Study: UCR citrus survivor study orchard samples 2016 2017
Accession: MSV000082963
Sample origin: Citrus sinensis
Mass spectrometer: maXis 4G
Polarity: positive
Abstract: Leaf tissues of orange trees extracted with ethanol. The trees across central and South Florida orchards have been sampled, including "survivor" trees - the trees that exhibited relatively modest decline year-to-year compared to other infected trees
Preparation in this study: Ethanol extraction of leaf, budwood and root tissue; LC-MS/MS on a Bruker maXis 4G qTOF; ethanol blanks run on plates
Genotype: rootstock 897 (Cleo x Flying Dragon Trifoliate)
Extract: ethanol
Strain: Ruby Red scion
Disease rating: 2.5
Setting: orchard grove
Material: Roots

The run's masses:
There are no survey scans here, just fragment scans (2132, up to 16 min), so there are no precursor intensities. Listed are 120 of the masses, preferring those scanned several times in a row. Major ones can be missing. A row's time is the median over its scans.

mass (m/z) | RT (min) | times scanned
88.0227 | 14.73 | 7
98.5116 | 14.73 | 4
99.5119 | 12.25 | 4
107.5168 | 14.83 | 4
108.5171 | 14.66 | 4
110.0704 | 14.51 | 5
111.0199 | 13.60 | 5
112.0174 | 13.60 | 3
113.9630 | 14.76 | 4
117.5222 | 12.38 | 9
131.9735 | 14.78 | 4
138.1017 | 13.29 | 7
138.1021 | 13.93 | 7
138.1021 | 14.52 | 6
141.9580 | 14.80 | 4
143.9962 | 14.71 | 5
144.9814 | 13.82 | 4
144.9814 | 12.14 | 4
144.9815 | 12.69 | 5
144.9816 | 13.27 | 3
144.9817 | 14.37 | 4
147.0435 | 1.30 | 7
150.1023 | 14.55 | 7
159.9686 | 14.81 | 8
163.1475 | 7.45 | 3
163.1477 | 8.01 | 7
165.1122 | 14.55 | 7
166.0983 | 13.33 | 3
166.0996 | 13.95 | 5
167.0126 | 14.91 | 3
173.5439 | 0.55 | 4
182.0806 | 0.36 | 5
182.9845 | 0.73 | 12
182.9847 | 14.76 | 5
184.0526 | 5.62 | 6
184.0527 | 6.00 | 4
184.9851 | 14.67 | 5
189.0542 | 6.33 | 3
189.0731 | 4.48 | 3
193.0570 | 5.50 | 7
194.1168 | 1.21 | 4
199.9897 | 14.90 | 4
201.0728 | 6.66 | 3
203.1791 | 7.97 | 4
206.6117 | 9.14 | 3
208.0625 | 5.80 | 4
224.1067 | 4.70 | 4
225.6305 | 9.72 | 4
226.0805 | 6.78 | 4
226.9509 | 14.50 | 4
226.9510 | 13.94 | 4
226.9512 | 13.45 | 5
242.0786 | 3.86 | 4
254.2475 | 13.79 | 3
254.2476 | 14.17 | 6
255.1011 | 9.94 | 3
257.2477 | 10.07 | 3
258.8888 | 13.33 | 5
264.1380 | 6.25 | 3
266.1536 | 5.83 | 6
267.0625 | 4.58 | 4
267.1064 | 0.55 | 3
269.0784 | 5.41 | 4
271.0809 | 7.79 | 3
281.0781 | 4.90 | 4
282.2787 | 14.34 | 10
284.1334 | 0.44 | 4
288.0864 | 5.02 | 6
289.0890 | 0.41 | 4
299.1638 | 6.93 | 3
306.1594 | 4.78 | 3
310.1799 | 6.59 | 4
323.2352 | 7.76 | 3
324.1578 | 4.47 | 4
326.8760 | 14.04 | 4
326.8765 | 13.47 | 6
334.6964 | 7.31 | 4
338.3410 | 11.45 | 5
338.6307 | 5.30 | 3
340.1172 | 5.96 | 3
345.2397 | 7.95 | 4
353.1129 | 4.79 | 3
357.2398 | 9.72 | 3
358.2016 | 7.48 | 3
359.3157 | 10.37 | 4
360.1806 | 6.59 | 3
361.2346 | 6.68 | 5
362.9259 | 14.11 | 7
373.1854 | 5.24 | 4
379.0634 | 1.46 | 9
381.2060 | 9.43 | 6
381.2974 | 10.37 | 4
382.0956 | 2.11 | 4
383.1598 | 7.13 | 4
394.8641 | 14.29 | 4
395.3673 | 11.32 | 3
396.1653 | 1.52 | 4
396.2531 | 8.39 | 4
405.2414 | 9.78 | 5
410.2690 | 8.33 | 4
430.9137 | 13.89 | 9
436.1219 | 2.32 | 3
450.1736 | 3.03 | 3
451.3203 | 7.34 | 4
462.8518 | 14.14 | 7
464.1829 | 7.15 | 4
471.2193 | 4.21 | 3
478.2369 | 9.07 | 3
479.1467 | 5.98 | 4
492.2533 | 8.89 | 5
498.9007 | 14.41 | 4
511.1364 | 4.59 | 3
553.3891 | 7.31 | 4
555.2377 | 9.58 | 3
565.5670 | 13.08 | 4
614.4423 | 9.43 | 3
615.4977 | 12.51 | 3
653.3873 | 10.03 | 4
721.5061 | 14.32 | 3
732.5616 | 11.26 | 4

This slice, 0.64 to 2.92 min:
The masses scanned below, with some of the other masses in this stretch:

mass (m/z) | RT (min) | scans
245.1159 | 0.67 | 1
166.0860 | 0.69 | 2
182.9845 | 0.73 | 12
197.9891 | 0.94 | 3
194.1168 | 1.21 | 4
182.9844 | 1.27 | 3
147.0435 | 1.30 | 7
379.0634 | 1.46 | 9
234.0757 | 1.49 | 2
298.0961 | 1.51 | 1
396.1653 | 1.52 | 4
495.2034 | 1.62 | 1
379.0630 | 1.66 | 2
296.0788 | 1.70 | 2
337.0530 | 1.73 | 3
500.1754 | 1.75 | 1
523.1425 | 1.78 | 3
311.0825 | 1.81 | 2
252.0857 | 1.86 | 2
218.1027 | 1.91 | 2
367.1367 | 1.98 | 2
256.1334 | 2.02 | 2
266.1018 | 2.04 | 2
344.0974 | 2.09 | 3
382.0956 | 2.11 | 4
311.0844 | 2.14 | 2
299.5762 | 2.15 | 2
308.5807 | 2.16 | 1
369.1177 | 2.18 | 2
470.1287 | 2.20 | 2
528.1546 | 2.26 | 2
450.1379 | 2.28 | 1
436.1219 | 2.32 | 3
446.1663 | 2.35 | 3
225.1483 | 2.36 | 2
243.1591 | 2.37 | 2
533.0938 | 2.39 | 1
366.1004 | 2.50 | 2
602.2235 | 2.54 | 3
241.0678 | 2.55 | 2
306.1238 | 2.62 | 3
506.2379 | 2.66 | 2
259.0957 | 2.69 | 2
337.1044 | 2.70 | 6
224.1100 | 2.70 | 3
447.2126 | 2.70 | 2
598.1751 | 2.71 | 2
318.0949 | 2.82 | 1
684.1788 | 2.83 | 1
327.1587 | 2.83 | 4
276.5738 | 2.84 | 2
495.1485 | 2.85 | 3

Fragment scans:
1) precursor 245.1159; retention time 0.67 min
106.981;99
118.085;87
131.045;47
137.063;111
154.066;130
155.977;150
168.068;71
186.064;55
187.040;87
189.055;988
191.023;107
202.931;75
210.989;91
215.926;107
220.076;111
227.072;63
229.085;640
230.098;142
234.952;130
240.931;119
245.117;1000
[M+H]+ of C15H16O3; best candidate, uncertain: Osthole, COc1ccc2ccc(=O)oc2c1CC=C(C)C. Confidence 0.56.
Chance of each structure for C15H16O3 [M+H]+:
0.56 Osthole, COc1ccc2ccc(=O)oc2c1CC=C(C)C
0.44 something else
Assigned peaks:
245.117 C15H17O3+ (precursor)
229.085 C14H13O3+ (CH4 lost)
189.055 C11H9O3+ (C4H8 lost)

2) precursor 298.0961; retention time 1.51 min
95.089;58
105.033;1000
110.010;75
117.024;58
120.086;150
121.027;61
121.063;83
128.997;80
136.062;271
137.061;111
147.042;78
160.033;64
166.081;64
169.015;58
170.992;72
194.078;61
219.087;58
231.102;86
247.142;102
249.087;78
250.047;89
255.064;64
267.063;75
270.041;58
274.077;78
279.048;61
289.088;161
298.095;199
[M+H]+ of C11H15N5O3S, probably 5'-methylthioadenosine, CSCC1OC(n2cnc3c(N)ncnc32)C(O)C1O. This scan alone may not settle the call. Confidence 0.74.
Chance of each structure for C11H15N5O3S [M+H]+:
0.74 5'-methylthioadenosine, CSCC1OC(n2cnc3c(N)ncnc32)C(O)C1O
0.26 something else
Assigned peaks:
298.095 C11H16N5O3S+ (precursor)
219.087 C10H11N4O2+ (CH5NOS lost)
136.062 C5H6N5+ protonated adenine
121.027 C7H5O2+ (C4H11N5OS lost)
105.033 C7H5O+ (C4H11N5O2S lost)

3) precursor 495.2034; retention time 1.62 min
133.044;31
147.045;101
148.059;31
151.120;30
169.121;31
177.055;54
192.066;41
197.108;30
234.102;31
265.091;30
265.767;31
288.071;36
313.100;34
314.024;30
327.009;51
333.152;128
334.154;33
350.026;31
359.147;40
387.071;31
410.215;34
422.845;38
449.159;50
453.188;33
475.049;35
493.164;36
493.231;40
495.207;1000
Precursor loses C2H2O to 453.188, C2H6O to 449.159. No formula scored well. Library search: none.

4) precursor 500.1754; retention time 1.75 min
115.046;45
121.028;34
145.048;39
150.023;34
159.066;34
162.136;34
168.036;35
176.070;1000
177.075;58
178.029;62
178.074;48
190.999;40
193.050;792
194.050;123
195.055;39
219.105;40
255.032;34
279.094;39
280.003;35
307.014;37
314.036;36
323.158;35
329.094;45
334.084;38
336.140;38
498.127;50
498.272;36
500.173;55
Tentative composition C22H30NO12+. Another ion of the same compound would help confirm this. Confidence 0.71.
Assigned peaks:
500.173 C22H30NO12+ (precursor)
193.050 C10H9O4+
176.070 C10H10NO2+

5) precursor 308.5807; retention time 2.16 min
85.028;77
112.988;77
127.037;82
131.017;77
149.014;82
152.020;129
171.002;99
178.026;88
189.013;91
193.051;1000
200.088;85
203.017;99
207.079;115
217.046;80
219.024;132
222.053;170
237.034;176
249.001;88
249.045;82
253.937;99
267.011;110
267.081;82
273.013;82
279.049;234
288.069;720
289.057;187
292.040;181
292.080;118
Small ions: 85.028 C4H5O2+. No formula scored well. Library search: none.

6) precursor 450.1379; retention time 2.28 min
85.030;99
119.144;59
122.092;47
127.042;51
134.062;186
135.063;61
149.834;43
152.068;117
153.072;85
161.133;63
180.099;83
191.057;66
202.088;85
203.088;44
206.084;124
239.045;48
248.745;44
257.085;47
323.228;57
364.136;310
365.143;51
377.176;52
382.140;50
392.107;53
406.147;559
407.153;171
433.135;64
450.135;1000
Precursor loses CO2 to 406.147, C3H2O3 to 364.136. No formula scored well. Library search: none.

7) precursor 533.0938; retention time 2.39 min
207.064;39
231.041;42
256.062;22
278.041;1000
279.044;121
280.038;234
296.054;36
[2M+Na]+ of C9H10ClN5O2; best candidate, uncertain: Imidacloprid, O=[N+]([O-])N=C1NCCN1Cc1ccc(Cl)nc1. Another ion of the same compound would help confirm this. Confidence 0.57.

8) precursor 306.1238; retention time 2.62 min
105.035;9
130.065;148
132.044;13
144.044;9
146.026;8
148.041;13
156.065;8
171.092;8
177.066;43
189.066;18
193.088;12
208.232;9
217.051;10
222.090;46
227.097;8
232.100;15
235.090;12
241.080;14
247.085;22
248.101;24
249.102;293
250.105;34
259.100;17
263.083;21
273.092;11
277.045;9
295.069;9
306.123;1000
C18H16N3O2+; most likely C18H15N3O2 as [M+H]+. No structure assigned. Confidence 0.82.
Assigned peaks:
306.123 C18H16N3O2+ (precursor)
249.102 C16H13N2O+ (C2H3NO lost)
247.085 C16H11N2O+ (C2H5NO lost)
222.090 C15H12NO+ (C3H4N2O lost)
189.066 C10H9N2O2+ (C8H7N lost)
177.066 C9H9N2O2+ (C9H7N lost)
132.044 C8H6NO+ (C10H10N2O lost)
130.065 C9H8N+ (C9H8N2O2 lost)

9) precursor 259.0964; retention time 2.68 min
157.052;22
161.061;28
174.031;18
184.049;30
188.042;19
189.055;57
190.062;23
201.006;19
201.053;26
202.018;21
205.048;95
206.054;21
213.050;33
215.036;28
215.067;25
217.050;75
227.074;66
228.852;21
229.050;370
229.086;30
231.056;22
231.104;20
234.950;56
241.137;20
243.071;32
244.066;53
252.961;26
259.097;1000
C15H15O4+; most likely C15H14O4 as [M+H]+. No structure assigned. Confidence 0.82. Class: Coumarins and derivatives.
Chance of each structure for C15H14O4 [M+H]+:
0.09 Xanthoxyletin, COc1c2c(cc3oc(=O)ccc13)OC(C)(C)C=C2
0.06 Alloxanthoxyletin, COc1cc2oc(=O)ccc2c2c1C=CC(C)(C)O2
0.03 5-Methoxyseselin, COc1cc2c(c3oc(=O)ccc13)C=CC(C)(C)O2
0.82 something else
Assigned peaks:
259.097 C15H15O4+ (precursor)
229.086 C14H13O3+ (CH2O lost)
229.050 C13H9O4+ (C2H6 lost)
217.050 C12H9O4+ (C3H6 lost)
205.048 C11H9O4+ (C4H6 lost)
201.053 C12H9O3+ (C3H6O lost)
189.055 C11H9O3+ (C4H6O lost)

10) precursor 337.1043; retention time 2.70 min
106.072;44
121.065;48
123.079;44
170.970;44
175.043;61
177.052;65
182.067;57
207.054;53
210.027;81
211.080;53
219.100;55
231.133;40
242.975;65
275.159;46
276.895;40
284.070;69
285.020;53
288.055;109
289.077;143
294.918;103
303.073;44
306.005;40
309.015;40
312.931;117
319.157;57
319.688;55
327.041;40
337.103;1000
No formula scored well. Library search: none.

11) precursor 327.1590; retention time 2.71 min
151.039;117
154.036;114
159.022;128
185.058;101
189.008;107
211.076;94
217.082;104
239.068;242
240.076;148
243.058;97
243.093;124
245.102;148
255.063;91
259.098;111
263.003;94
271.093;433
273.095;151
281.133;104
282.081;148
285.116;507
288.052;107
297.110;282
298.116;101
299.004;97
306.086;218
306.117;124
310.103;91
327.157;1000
C20H23O4+; most likely C20H22O4 as [M+H]+. No structure assigned.

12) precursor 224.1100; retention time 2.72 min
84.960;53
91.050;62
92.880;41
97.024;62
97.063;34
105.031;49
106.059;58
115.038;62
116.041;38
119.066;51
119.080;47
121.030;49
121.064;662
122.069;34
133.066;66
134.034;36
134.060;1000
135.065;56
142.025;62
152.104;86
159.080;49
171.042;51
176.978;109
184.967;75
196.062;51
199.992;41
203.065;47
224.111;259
C12H18NOS+; most likely C12H17NOS as [M+H]+. No structure assigned. This scan alone may not settle the call. Confidence 0.80.
Assigned peaks:
224.111 C12H18NOS+ (precursor)
159.080 C11H11O+
134.060 C8H8NO+ (C4H10S lost)
121.064 C8H9O+ (C4H9NS lost)

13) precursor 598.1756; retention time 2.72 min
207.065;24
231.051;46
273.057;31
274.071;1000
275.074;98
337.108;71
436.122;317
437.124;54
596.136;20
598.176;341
C26H32NO15+; most likely C26H31NO15 as [M+H]+. No structure assigned. Confidence 0.83. Class: Quinolines and derivatives.
Assigned peaks:
598.176 C26H32NO15+ (precursor)
436.122 C20H22NO10+ (C6H10O5 lost)
274.071 C14H12NO5+
231.051 C9H11O7+

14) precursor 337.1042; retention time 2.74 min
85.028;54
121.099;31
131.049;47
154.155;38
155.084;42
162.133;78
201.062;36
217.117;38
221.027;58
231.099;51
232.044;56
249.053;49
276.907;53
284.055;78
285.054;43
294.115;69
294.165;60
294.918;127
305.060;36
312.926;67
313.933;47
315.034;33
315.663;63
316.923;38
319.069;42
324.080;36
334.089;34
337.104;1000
Tentative composition C18H18NaO5+. Another ion of the same compound would help confirm this.

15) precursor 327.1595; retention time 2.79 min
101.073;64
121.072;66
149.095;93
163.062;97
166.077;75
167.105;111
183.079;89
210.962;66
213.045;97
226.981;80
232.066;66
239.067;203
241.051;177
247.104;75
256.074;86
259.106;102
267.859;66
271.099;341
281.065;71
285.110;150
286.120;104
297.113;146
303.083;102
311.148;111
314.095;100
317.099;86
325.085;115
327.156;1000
Tentative composition C20H23O4+.

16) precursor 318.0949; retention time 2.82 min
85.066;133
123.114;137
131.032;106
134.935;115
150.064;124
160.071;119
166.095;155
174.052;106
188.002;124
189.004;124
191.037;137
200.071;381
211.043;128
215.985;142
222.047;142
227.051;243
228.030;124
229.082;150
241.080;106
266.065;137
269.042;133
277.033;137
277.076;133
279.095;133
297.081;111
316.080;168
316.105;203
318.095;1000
Tentative composition C14H17NNaO6+. Another ion of the same compound would help confirm this.

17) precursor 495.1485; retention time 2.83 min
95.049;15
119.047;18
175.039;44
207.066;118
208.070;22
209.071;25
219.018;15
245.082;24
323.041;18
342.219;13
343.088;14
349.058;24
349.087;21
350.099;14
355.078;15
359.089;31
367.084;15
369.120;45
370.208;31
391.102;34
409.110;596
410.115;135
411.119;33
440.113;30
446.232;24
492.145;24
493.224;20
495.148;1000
C21H28NaO12+; most likely C21H28O12 as [M+Na]+. No structure assigned. Another ion of the same compound would help confirm this. Confidence 0.77.
Assigned peaks:
495.148 C21H28NaO12+ (precursor)
391.102 C19H19O9+
175.039 C10H7O3+

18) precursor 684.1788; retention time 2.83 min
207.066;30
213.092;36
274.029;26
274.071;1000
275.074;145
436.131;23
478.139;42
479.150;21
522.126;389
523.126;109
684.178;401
Precursor loses C6H10O5 to 522.126. Tentative formulas, best first: C29H34NO18+, score 0.35. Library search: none.

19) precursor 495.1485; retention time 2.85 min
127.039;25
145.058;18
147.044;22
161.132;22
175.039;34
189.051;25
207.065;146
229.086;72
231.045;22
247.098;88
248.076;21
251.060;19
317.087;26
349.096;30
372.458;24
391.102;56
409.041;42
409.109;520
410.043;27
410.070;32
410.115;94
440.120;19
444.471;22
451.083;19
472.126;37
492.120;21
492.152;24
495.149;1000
C21H28NaO12+; most likely C21H28O12 as [M+Na]+. No structure assigned. Another ion of the same compound would help confirm this. Confidence 0.72.
Assigned peaks:
495.149 C21H28NaO12+ (precursor)
391.102 C19H19O9+
317.087 C13H17O9+ (C8H11NaO3 lost)
229.086 C14H13O3+
207.065 C11H11O4+
189.051 C9H10NaO3+
175.039 C10H7O3+
161.132 C12H17+
147.044 C9H7O2+
127.039 C6H7O3+

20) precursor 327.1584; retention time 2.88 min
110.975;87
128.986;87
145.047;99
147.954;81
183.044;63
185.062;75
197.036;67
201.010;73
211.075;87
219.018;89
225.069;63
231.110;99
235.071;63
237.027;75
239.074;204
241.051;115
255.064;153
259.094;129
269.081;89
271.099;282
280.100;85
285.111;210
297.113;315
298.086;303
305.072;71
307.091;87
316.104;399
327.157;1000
Tentative composition C20H23O4+.

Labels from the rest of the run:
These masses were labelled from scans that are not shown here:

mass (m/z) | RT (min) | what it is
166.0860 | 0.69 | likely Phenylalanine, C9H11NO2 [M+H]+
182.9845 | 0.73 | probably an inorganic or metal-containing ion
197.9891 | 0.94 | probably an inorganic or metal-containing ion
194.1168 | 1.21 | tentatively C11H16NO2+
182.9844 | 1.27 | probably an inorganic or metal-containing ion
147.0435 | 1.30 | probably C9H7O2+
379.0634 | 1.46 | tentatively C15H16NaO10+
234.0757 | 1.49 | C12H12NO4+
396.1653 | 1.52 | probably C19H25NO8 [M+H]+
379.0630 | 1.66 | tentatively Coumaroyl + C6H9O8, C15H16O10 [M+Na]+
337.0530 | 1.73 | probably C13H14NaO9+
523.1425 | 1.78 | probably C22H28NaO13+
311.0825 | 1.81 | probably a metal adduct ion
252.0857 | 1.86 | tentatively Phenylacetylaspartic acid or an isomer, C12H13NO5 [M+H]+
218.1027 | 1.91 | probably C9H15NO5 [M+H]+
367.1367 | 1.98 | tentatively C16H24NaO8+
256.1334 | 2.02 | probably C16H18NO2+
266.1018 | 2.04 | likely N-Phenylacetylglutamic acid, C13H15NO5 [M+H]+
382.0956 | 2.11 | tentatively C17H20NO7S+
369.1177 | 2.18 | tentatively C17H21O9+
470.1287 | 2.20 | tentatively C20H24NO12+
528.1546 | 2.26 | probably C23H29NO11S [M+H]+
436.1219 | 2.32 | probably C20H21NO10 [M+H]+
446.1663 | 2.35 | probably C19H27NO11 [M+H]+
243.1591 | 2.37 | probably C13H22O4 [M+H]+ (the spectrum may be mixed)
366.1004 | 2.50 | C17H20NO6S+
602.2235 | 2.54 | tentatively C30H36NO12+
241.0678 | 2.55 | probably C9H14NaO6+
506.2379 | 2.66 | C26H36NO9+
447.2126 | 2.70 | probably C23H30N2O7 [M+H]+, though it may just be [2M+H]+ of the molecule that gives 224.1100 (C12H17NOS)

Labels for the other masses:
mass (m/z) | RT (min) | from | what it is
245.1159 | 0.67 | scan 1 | tentatively Osthole, C15H16O3 [M+H]+
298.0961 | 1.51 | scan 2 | likely 5'-methylthioadenosine, C11H15N5O3S [M+H]+
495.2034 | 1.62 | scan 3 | not assigned
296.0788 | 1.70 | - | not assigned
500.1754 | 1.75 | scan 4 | tentatively C22H30NO12+
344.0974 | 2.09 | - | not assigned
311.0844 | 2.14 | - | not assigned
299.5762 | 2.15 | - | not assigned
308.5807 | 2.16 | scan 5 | not assigned
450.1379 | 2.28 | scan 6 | not assigned
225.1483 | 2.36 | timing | probably [M+H-H2O]+ of the molecule that gives 243.1591 (C13H22O4)
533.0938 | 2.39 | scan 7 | tentatively Imidacloprid, C9H10ClN5O2 [2M+Na]+
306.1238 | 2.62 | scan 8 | probably C18H15N3O2 [M+H]+
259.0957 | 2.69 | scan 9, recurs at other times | probably C15H14O4 [M+H]+ (perhaps background, or a peak's tail)
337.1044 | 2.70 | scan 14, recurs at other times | tentatively C18H18NaO5+ (perhaps background, or a peak's tail)
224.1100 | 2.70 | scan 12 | probably C12H17NOS [M+H]+
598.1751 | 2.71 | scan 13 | probably C26H31NO15 [M+H]+
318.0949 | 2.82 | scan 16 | tentatively C14H17NNaO6+
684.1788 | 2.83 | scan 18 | not assigned
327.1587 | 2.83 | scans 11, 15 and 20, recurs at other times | probably C20H22O4 [M+H]+ (perhaps background, or a peak's tail)
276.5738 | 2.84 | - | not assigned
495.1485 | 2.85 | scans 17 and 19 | probably C21H28O12 [M+Na]+

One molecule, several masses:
- At 2.37 min, 2 masses probably come from one molecule, C13H22O4: 243.1591 [M+H]+ and 225.1483 [M+H-H2O]+.